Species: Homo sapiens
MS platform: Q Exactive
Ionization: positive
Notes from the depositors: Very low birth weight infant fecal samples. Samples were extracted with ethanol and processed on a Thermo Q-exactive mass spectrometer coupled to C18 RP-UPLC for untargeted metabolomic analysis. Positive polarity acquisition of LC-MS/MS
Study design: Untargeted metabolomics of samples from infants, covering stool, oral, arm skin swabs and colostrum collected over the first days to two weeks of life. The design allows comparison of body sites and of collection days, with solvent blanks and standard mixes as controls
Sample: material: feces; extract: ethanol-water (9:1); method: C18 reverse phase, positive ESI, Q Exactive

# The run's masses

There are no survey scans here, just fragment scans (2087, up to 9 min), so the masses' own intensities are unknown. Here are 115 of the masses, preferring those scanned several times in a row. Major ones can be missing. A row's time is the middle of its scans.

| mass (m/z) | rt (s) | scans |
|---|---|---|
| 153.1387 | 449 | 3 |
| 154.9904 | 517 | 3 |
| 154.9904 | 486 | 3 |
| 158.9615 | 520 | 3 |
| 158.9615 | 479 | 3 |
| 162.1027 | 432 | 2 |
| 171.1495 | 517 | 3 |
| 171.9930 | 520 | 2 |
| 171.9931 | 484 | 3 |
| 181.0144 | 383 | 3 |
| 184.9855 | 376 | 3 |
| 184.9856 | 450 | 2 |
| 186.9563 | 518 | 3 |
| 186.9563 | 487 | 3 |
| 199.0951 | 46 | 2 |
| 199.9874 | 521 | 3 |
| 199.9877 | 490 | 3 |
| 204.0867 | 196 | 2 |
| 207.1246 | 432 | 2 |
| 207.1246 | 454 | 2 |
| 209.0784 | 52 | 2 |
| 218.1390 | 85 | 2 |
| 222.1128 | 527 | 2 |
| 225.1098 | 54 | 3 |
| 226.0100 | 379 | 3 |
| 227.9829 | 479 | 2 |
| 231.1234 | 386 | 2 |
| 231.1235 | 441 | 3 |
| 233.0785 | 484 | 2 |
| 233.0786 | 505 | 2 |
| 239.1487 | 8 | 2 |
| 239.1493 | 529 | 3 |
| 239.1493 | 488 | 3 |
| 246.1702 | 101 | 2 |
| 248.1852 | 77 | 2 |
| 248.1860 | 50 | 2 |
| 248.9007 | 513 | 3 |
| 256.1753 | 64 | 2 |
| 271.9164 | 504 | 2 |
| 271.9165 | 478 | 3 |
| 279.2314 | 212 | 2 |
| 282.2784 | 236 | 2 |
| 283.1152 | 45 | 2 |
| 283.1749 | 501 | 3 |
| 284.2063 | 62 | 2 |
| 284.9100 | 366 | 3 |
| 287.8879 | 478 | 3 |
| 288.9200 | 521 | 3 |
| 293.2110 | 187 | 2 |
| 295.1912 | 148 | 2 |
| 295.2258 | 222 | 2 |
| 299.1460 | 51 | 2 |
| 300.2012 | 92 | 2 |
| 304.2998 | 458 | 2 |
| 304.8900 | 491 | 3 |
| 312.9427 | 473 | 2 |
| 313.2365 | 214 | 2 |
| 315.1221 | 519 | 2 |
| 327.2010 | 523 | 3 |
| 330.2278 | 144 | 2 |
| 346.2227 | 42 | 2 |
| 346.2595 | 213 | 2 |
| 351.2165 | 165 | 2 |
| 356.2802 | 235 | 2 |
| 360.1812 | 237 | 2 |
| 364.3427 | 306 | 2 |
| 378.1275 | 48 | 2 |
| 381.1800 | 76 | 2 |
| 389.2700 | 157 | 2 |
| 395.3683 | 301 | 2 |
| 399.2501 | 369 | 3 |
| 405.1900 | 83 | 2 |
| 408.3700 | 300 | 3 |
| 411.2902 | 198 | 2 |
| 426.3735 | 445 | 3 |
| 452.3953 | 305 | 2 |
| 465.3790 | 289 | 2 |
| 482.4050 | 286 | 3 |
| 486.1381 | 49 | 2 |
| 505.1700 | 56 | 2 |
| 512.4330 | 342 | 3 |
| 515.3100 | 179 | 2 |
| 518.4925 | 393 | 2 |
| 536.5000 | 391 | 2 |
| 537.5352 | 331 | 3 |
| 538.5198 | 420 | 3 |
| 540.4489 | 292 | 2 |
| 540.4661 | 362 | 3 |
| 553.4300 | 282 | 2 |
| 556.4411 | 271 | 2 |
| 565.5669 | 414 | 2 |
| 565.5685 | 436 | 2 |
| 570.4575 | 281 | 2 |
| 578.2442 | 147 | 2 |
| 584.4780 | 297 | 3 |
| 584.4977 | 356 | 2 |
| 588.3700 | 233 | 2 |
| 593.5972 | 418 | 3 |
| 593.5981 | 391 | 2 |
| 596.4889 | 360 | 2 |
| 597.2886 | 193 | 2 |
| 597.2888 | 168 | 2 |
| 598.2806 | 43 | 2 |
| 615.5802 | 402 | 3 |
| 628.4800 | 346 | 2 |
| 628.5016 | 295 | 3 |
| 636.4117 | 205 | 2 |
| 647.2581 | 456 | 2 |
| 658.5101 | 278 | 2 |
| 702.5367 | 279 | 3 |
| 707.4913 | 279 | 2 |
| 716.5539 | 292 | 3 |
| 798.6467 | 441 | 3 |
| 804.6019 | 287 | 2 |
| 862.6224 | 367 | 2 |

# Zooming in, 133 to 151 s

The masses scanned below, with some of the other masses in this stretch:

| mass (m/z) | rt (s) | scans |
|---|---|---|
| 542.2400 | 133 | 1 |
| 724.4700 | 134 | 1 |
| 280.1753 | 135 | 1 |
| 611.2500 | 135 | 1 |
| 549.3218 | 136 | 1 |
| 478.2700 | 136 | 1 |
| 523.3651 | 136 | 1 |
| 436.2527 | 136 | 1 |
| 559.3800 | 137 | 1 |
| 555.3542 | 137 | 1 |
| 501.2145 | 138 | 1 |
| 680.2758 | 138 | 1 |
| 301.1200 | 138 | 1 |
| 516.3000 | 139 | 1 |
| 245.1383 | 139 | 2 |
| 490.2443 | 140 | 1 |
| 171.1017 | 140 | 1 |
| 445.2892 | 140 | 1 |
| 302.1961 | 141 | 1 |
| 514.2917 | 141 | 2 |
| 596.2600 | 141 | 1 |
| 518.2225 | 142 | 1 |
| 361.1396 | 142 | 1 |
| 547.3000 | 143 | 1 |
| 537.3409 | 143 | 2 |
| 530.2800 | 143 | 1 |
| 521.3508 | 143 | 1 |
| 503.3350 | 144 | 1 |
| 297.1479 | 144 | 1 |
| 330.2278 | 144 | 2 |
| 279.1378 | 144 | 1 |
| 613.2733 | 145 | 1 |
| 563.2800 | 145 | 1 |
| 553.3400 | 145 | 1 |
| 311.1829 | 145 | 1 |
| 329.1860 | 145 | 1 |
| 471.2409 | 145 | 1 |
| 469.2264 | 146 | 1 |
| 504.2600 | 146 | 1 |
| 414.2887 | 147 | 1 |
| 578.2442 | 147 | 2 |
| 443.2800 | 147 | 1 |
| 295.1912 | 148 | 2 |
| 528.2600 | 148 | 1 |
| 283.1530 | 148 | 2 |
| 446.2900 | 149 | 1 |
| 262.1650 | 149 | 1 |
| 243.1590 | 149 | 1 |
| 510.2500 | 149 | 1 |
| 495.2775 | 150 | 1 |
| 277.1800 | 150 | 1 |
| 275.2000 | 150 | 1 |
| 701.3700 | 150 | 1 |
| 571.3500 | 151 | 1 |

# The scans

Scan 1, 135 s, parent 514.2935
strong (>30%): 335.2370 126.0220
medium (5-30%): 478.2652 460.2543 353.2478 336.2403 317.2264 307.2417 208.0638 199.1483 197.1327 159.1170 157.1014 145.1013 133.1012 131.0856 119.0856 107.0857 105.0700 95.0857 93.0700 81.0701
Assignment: Small ions: 159.1170 C12H15+, 157.1014 C12H13+, 145.1013 C11H13+, 133.1012 C10H13+, 131.0856 C10H11+, 119.0856 C9H11+, 107.0857 C8H11+, 105.0700 C8H9+, 95.0857 C7H11+, 93.0700 C7H9+, 81.0701 C6H9+. No formula scored well. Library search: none.

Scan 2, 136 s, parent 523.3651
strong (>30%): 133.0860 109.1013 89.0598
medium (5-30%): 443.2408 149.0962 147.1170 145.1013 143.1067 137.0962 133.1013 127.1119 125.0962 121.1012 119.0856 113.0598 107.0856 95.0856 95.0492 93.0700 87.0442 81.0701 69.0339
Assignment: Small ions: 147.1170 C11H15+, 145.1013 C11H13+, 133.1013 C10H13+, 119.0856 C9H11+, 109.1013 C8H13+, 107.0856 C8H11+, 95.0856 C7H11+, 93.0700 C7H9+, 89.0598 C4H9O2+, 87.0442 C4H7O2+, 81.0701 C6H9+, 69.0339 C4H5O+. Candidate ion formulas, none certain: C30H51O7+ 0.25. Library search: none.

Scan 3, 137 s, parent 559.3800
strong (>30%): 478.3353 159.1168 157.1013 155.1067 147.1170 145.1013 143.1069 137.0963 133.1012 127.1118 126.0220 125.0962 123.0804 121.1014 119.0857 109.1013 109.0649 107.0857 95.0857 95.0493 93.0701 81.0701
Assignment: Small ions: 159.1168 C12H15+, 157.1013 C12H13+, 147.1170 C11H15+, 145.1013 C11H13+, 133.1012 C10H13+, 119.0857 C9H11+, 109.1013 C8H13+, 107.0857 C8H11+, 95.0857 C7H11+, 93.0701 C7H9+, 81.0701 C6H9+. No formula scored well. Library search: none.

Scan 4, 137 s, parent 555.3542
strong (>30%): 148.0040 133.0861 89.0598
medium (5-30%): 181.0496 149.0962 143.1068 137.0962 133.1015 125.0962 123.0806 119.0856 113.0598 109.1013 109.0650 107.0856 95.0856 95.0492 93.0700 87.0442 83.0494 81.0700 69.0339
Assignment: Small ions: 133.1015 C10H13+, 119.0856 C9H11+, 109.1013 C8H13+, 107.0856 C8H11+, 95.0856 C7H11+, 93.0700 C7H9+, 89.0598 C4H9O2+, 87.0442 C4H7O2+, 83.0494 C5H7O+, 81.0700 C6H9+, 69.0339 C4H5O+. No formula scored well. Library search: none.

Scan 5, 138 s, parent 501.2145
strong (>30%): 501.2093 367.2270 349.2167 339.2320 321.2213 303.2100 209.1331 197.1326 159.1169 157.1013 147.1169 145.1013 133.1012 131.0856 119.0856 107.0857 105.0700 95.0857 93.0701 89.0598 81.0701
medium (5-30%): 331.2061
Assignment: Small ions: 159.1169 C12H15+, 157.1013 C12H13+, 147.1169 C11H15+, 145.1013 C11H13+, 133.1012 C10H13+, 131.0856 C10H11+, 119.0856 C9H11+, 107.0857 C8H11+, 105.0700 C8H9+, 95.0857 C7H11+, 93.0701 C7H9+, 89.0598 C4H9O2+, 81.0701 C6H9+. Candidate ion formulas, none certain: C27H33O9+ 0.16. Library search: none.

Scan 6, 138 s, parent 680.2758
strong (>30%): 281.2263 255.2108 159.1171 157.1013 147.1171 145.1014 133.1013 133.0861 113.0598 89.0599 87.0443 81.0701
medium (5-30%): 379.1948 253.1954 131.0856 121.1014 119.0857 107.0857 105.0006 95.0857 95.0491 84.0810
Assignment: Candidate ion formulas, none certain: C29H46NO17+ 0.76. If C29H46NO17+: fragment formulas: 379.1948 C17H31O9+, 281.2263 C21H29+, 255.2108 C19H27+, 253.1954 C19H25+, 159.1171 C12H15+, 157.1013 C12H13+, 147.1171 C11H15+, 145.1014 C11H13+, 133.1013 C10H13+, 133.0861 C6H13O3+, 131.0856 C10H11+, 119.0857 C9H11+, 113.0598 C6H9O2+, 107.0857 C8H11+, 95.0857 C7H11+, 95.0491 C6H7O+, 89.0599 C4H9O2+, 87.0443 C4H7O2+, 81.0701 C6H9+. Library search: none.

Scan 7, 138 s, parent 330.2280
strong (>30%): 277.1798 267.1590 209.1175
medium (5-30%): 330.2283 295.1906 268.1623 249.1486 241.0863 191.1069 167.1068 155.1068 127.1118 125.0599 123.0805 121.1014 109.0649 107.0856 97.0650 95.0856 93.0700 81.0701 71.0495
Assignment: Best ion formula, uncertain: C17H32NO5+. A better scan would help confirm this. Confidence 0.84.
Structure candidates for C17H28O5 [M+NH4]+, most likely first:
Arteether, CCOC1OC2OC3(C)CCC4C(C)CCC(C1C)C24OO3 0.20
7-O-methylkoninginin D, CCCCCCC(O)C1CC(OC)C2=C(O1)C(O)CCC2=O 0.03
not listed 0.77
Assigned peaks:
71.0495: C4H7O+
81.0701: C6H9+
93.0700: C7H9+
95.0856: C7H11+
97.0650: C6H9O+
107.0856: C8H11+
109.0649: C7H9O+
123.0805: C8H11O+
125.0599: C7H9O2+
127.1118: C8H15O+
155.1068: C9H15O2+ (loss of C8H17NO3)
167.1068: C10H15O2+ (loss of C7H17NO3)
249.1486: C15H21O3+
267.1590: C15H23O4+
277.1798: C17H25O3+ (loss of 2 H2O + NH3)
295.1906: C17H27O4+ (loss of H2O + NH3)
330.2283: C17H32NO5+ (precursor)

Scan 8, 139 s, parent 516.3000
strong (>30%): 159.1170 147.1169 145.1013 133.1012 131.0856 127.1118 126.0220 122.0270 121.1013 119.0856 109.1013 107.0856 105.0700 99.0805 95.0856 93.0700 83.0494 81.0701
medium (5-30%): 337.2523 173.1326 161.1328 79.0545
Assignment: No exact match. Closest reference: Taurodeoxycholic acid, CC(CCC(=O)NCCS(=O)(=O)O)C1CCC2C3CCC4CC(O)CCC4(C)C3CC(O)C12C ([M+H]+ 500.3040), shifted by +15.9949 (+O). Ion C26H46NO7S+, neutral C26H45NO7S. The link is tentative.
Assigned peaks:
79.0545: C6H7+
81.0701: C6H9+
83.0494: C5H7O+
93.0700: C7H9+
95.0856: C7H11+
99.0805: C6H11O+
105.0700: C8H9+
107.0856: C8H11+
109.1013: C8H13+
119.0856: C9H11+
126.0220: C2H8NO3S+
131.0856: C10H11+
133.1012: C10H13+
145.1013: C11H13+
147.1169: C11H15+
159.1170: C12H15+
161.1328: C12H17+
173.1326: C13H17+

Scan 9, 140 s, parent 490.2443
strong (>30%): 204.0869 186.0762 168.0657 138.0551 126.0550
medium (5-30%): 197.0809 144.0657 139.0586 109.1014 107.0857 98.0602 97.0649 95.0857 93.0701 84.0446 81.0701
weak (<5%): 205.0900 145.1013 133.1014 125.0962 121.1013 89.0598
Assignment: C26H36NO8+; most likely C26H35NO8 as [M+H]+. No structure assigned. Confidence 0.93.
Structure candidates for C26H35NO8 [M+H]+, most likely first:
CC(=O)NC1C(OC2CC(=O)C3(C)CCC4c5ccc(O)cc5CCC4C23)OC(CO)C(O)C1O 0.17
CC(=O)NC1C(OC2CC3C4CCc5cc(O)ccc5C4CCC3(C)C2=O)OC(CO)C(O)C1O (in silico) 0.06
not listed 0.77
Assigned peaks:
81.0701: C6H9+
84.0446: C4H6NO+
89.0598: C4H9O2+
93.0701: C7H9+
95.0857: C7H11+
97.0649: C6H9O+
98.0602: C5H8NO+
107.0857: C8H11+
109.1014: C8H13+
125.0962: C8H13O+
126.0550: C6H8NO2+
133.1014: C10H13+
138.0551: C7H8NO2+
144.0657: C6H10NO3+
145.1013: C11H13+
168.0657: C8H10NO3+
186.0762: C8H12NO4+
197.0809: C10H13O4+
204.0869: C8H14NO5+

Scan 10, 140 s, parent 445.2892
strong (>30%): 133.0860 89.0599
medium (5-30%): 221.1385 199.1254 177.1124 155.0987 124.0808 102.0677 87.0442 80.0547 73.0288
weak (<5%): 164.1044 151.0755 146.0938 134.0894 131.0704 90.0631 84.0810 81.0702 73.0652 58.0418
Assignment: Small ions: 89.0599 C4H9O2+, 87.0442 C4H7O2+, 73.0288 C3H5O2+. No formula scored well. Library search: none.

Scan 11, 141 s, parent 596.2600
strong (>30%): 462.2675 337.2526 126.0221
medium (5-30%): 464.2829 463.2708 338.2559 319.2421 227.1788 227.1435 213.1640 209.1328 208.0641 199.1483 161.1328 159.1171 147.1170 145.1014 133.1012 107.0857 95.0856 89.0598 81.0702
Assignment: Tentatively 3-Sulfocholyltaurine, CC(CCC(=O)NCCS(=O)(=O)O)C1CCC2C3C(O)CC4CC(OS(=O)(=O)O)CCC4(C)C3CC(O)C12C or a related isomer (C26H45NO10S2, [M+H]+). Confidence 0.52. Class: Steroids and steroid derivatives.
Structure candidates for C26H45NO10S2 [M+H]+, most likely first:
3-Sulfocholyltaurine, CC(CCC(=O)NCCS(=O)(=O)O)C1CCC2C3C(O)CC4CC(OS(=O)(=O)O)CCC4(C)C3CC(O)C12C 0.22
CC(CCC(=O)NCCS(=O)(=O)O)C1CCC2C3C(OS(=O)(=O)O)CC4CC(O)CCC4(C)C3CC(O)C12C 0.08
CC(CCC(=O)NCCS(=O)(=O)O)C1CCC2C3C(OS(=O)(=O)O)C(O)C4CC(O)CCC4(C)C3CCC12C 0.03
not listed 0.67
Assigned peaks:
81.0702: C6H9+
89.0598: C4H9O2+
95.0856: C7H11+
107.0857: C8H11+
126.0221: C2H8NO3S+
133.1012: C10H13+
145.1014: C11H13+
147.1170: C11H15+
159.1171: C12H15+
161.1328: C12H17+
199.1483: C15H19+
208.0641: C7H14NO4S+
209.1328: C16H17+
213.1640: C16H21+
227.1435: C16H19O+
227.1788: C17H23+
319.2421: C24H31+
337.2526: C24H33O+
462.2675: C22H40NO9+ (loss of C4H6OS2)
464.2829: C22H42NO9+ (loss of C4H4OS2)

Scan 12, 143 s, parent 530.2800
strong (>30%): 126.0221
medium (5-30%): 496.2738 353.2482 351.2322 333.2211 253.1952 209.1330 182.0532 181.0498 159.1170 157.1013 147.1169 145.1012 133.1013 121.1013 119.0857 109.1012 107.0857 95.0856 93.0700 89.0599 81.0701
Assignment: Best ion formula, uncertain: C26H44NO8S+. Confidence 0.70.
Structure candidates for C26H43NO8S [M+H]+, most likely first:
CC(C=CC(=O)NCCS(=O)(=O)O)C1CCC2C3C(O)C(O)C4CC(O)CCC4(C)C3CC(O)C12C 0.09
CC(CCC(=O)NCCS(=O)(=O)O)C1CCC2C3C(OO)C=C4CC(O)CCC4(C)C3CC(O)C12C (in silico) 0.03
not listed 0.88
Assigned peaks:
81.0701: C6H9+
89.0599: C4H9O2+
93.0700: C7H9+
95.0856: C7H11+
107.0857: C8H11+
109.1012: C8H13+
119.0857: C9H11+
126.0221: C2H8NO3S+
133.1013: C10H13+
145.1012: C11H13+
147.1169: C11H15+
157.1013: C12H13+
159.1170: C12H15+
181.0498: C9H9O4+
209.1330: C16H17+
253.1952: C19H25+
333.2211: C24H29O+
351.2322: C24H31O2+
353.2482: C24H33O2+

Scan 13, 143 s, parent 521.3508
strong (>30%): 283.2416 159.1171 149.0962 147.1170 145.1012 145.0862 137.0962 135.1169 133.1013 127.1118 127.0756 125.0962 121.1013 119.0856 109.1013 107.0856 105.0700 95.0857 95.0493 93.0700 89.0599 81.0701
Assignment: Best ion formula, uncertain: C30H49O7+. This ion alone may not settle the call. Confidence 0.52.
Assigned peaks:
81.0701: C6H9+
93.0700: C7H9+
95.0493: C6H7O+
95.0857: C7H11+
105.0700: C8H9+
107.0856: C8H11+
109.1013: C8H13+
119.0856: C9H11+
125.0962: C8H13O+
127.0756: C7H11O2+
127.1118: C8H15O+
133.1013: C10H13+
135.1169: C10H15+
137.0962: C9H13O+
145.0862: C7H13O3+
145.1012: C11H13+
147.1170: C11H15+
149.0962: C10H13O+
159.1171: C12H15+
283.2416: C21H31+

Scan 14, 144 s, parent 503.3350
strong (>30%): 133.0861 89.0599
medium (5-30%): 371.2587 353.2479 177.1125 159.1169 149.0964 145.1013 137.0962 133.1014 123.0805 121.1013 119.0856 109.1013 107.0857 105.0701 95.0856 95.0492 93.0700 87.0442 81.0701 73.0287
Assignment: Best ion formula, uncertain: C30H47O6+. Confidence 0.80.
Assigned peaks:
73.0287: C3H5O2+
81.0701: C6H9+
87.0442: C4H7O2+
93.0700: C7H9+
95.0492: C6H7O+
95.0856: C7H11+
105.0701: C8H9+
107.0857: C8H11+
109.1013: C8H13+
119.0856: C9H11+
123.0805: C8H11O+
133.1014: C10H13+
137.0962: C9H13O+
145.1013: C11H13+
149.0964: C10H13O+
159.1169: C12H15+
353.2479: C24H33O2+ (loss of C6H14O4)
371.2587: C24H35O3+ (loss of C6H12O3)

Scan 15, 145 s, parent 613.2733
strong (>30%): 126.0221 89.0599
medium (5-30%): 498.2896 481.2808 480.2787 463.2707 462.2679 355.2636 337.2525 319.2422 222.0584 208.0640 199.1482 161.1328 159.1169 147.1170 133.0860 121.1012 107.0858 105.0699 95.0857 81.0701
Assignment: Small ions: 161.1328 C12H17+, 159.1169 C12H15+, 147.1170 C11H15+, 107.0858 C8H11+, 105.0699 C8H9+, 95.0857 C7H11+, 89.0599 C4H9O2+, 81.0701 C6H9+. No formula scored well. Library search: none.

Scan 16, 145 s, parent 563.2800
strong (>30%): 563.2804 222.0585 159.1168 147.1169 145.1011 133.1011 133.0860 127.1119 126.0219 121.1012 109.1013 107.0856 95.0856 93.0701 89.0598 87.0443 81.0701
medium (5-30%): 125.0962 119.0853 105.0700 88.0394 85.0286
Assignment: Small ions: 159.1168 C12H15+, 147.1169 C11H15+, 145.1011 C11H13+, 133.1011 C10H13+, 119.0853 C9H11+, 109.1013 C8H13+, 107.0856 C8H11+, 105.0700 C8H9+, 95.0856 C7H11+, 93.0701 C7H9+, 89.0598 C4H9O2+, 88.0394 C3H6NO2+, 87.0443 C4H7O2+, 85.0286 C4H5O2+, 81.0701 C6H9+. Candidate ion formulas, none certain: C25H43N2O12+ 0.08. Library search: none.

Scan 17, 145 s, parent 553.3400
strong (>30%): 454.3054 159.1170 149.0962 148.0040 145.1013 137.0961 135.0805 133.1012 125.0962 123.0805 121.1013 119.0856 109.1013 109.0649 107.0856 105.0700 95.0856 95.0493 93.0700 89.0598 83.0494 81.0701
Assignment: Small ions: 159.1170 C12H15+, 145.1013 C11H13+, 133.1012 C10H13+, 119.0856 C9H11+, 109.1013 C8H13+, 107.0856 C8H11+, 105.0700 C8H9+, 95.0856 C7H11+, 93.0700 C7H9+, 89.0598 C4H9O2+, 83.0494 C5H7O+, 81.0701 C6H9+. No formula scored well. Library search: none.

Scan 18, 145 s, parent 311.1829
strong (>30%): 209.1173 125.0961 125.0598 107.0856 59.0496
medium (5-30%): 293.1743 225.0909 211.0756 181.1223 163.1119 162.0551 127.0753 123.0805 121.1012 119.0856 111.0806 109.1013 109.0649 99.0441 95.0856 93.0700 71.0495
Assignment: Small ions: 119.0856 C9H11+, 109.1013 C8H13+, 107.0856 C8H11+, 95.0856 C7H11+, 93.0700 C7H9+, 71.0495 C4H7O+, 59.0496 C3H7O+. No formula scored well. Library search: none.

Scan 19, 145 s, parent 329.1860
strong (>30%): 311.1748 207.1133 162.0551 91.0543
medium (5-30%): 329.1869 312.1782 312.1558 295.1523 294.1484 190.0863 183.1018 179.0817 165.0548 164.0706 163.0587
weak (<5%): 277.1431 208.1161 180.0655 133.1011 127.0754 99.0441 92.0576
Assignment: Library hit: labetalol; C19H24N2O3; [M+H]+; CC(CCc1ccccc1)NCC(O)c1ccc(O)c(C(N)=O)c1. (Benzenoids > Benzene and substituted derivatives).
Assigned peaks:
91.0543: C7H7+ benzyl/tropylium
133.1011: C10H13+ (loss of C9H12N2O3)
162.0551: C9H8NO2+ (loss of C10H17NO)
164.0706: C9H10NO2+ (loss of C10H15NO)
165.0548: C9H9O3+ (loss of C10H16N2)
179.0817: C9H11N2O2+ (loss of C10H14O)
180.0655: C9H10NO3+ (loss of C10H15N)
190.0863: C11H12NO2+ (loss of C8H13NO)
207.1133: C11H15N2O2+ (loss of C8H10O)
294.1484: C19H20NO2+ (loss of H2O + NH3)
311.1748: C19H23N2O2+ (loss of H2O)
329.1869: C19H25N2O3+ (precursor)

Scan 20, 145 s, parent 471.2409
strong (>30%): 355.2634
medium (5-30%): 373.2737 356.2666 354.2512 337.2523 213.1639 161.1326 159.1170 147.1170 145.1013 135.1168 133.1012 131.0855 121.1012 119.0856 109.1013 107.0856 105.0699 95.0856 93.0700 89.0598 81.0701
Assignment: Best ion formula, uncertain: C24H39O7S+. Confidence 0.78. Class: Steroids and steroid derivatives.
Assigned peaks:
81.0701: C6H9+
93.0700: C7H9+
95.0856: C7H11+
105.0699: C8H9+
107.0856: C8H11+
109.1013: C8H13+
119.0856: C9H11+
131.0855: C10H11+
133.1012: C10H13+
135.1168: C10H15+
145.1013: C11H13+
147.1170: C11H15+
159.1170: C12H15+
161.1326: C12H17+
213.1639: C16H21+
373.2737: C24H37O3+ (loss of H2O4S)

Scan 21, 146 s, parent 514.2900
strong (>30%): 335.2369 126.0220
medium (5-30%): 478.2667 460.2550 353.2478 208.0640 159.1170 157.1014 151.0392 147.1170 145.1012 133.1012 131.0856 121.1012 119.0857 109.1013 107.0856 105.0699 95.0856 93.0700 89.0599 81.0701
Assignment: Small ions: 159.1170 C12H15+, 157.1014 C12H13+, 147.1170 C11H15+, 145.1012 C11H13+, 133.1012 C10H13+, 131.0856 C10H11+, 119.0857 C9H11+, 109.1013 C8H13+, 107.0856 C8H11+, 105.0699 C8H9+, 95.0856 C7H11+, 93.0700 C7H9+, 89.0599 C4H9O2+, 81.0701 C6H9+. Candidate ion formulas, none certain: C28H40N3O6+ 0.11; C24H46NNaO7P+ 0.10. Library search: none.

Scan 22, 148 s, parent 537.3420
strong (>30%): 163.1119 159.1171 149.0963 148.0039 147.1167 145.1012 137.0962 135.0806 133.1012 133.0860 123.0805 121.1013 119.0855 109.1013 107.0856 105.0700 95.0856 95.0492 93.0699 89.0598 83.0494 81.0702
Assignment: Best ion formula, uncertain: C30H49O8+. A better scan would help confirm this. Confidence 0.77.
Assigned peaks:
81.0702: C6H9+
83.0494: C5H7O+
93.0699: C7H9+
95.0492: C6H7O+
95.0856: C7H11+
105.0700: C8H9+
107.0856: C8H11+
109.1013: C8H13+
119.0855: C9H11+
123.0805: C8H11O+
133.1012: C10H13+
135.0806: C9H11O+
137.0962: C9H13O+
145.1012: C11H13+
147.1167: C11H15+
149.0963: C10H13O+
159.1171: C12H15+
163.1119: C11H15O+

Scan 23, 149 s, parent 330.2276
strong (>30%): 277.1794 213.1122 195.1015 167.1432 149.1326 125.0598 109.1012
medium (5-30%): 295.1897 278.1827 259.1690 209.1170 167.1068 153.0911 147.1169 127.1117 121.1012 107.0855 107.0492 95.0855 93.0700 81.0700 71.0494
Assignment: C17H32NO5+; most likely C17H28O5 as [M+NH4]+. No structure assigned. Confidence 0.89.
Assigned peaks:
71.0494: C4H7O+
81.0700: C6H9+
93.0700: C7H9+
95.0855: C7H11+
107.0492: C7H7O+
107.0855: C8H11+
109.1012: C8H13+
125.0598: C7H9O2+
127.1117: C8H15O+
147.1169: C11H15+
149.1326: C11H17+ (loss of C6H15NO5)
153.0911: C9H13O2+ (loss of C8H19NO3)
167.1068: C10H15O2+ (loss of C7H17NO3)
167.1432: C11H19O+ (loss of C6H13NO4)
213.1122: C11H17O4+ (loss of C6H15NO)
259.1690: C17H23O2+
277.1794: C17H25O3+ (loss of 2 H2O + NH3)
295.1897: C17H27O4+ (loss of H2O + NH3)

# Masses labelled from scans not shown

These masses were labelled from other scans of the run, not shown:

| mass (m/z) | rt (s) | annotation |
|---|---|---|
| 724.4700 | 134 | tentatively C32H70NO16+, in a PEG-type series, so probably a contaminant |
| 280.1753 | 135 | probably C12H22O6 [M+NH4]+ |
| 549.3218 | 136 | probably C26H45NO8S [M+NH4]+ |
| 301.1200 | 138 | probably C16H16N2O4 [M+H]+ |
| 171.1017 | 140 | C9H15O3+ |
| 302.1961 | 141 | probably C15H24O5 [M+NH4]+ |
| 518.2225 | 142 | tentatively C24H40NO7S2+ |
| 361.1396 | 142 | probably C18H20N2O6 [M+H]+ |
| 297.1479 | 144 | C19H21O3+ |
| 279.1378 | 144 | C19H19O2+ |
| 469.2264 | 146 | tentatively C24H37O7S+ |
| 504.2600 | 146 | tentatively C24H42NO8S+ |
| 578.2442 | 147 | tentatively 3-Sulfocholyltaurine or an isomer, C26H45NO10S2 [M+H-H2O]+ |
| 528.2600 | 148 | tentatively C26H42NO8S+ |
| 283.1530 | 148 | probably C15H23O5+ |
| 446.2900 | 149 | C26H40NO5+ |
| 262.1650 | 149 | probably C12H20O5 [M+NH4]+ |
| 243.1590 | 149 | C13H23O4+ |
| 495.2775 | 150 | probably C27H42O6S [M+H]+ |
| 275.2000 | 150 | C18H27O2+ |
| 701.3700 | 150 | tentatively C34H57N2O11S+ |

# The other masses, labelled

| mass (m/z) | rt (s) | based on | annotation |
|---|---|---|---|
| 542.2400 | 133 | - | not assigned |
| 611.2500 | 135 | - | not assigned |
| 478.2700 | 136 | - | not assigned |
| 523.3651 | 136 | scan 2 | not assigned |
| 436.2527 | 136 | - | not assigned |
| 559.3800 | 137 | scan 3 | not assigned |
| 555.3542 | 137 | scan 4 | not assigned |
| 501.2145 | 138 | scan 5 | not assigned |
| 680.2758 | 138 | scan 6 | not assigned |
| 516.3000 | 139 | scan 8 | probably C26H45NO7S [M+H]+ |
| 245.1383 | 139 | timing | probably [M+H-H2O]+ of the molecule that gives 280.1753 (C12H22O6) |
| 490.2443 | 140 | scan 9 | probably C26H35NO8 [M+H]+ |
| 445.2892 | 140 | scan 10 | not assigned |
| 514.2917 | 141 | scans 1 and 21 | not assigned |
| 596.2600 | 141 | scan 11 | tentatively 3-Sulfocholyltaurine or an isomer, C26H45NO10S2 [M+H]+ |
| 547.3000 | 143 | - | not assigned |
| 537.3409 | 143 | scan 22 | tentatively C30H49O8+ |
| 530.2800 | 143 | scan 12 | tentatively C26H44NO8S+ |
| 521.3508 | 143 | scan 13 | tentatively C30H49O7+ |
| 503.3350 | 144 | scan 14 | tentatively C30H47O6+ |
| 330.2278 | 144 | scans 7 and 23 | probably C17H28O5 [M+NH4]+ |
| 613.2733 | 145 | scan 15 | not assigned |
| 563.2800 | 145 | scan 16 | not assigned |
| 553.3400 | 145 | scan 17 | not assigned |
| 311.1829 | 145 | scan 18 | not assigned |
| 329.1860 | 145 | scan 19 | putatively labetalol, C19H24N2O3 [M+H]+ |
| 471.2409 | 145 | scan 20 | tentatively C24H39O7S+ |
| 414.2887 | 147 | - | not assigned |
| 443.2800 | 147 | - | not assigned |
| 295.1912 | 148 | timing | probably [M+H-H2O]+ of the molecule that gives 330.2278 (C17H28O5) |
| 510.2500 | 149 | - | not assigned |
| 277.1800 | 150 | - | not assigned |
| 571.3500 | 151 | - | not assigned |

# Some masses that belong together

- At 135 s, 2 masses probably come from one molecule, C12H22O6: 280.1753 [M+NH4]+ and 245.1383 [M+H-H2O]+.
- At 144 s, 2 masses probably come from one molecule, C17H28O5: 330.2278 [M+NH4]+ and 295.1912 [M+H-H2O]+.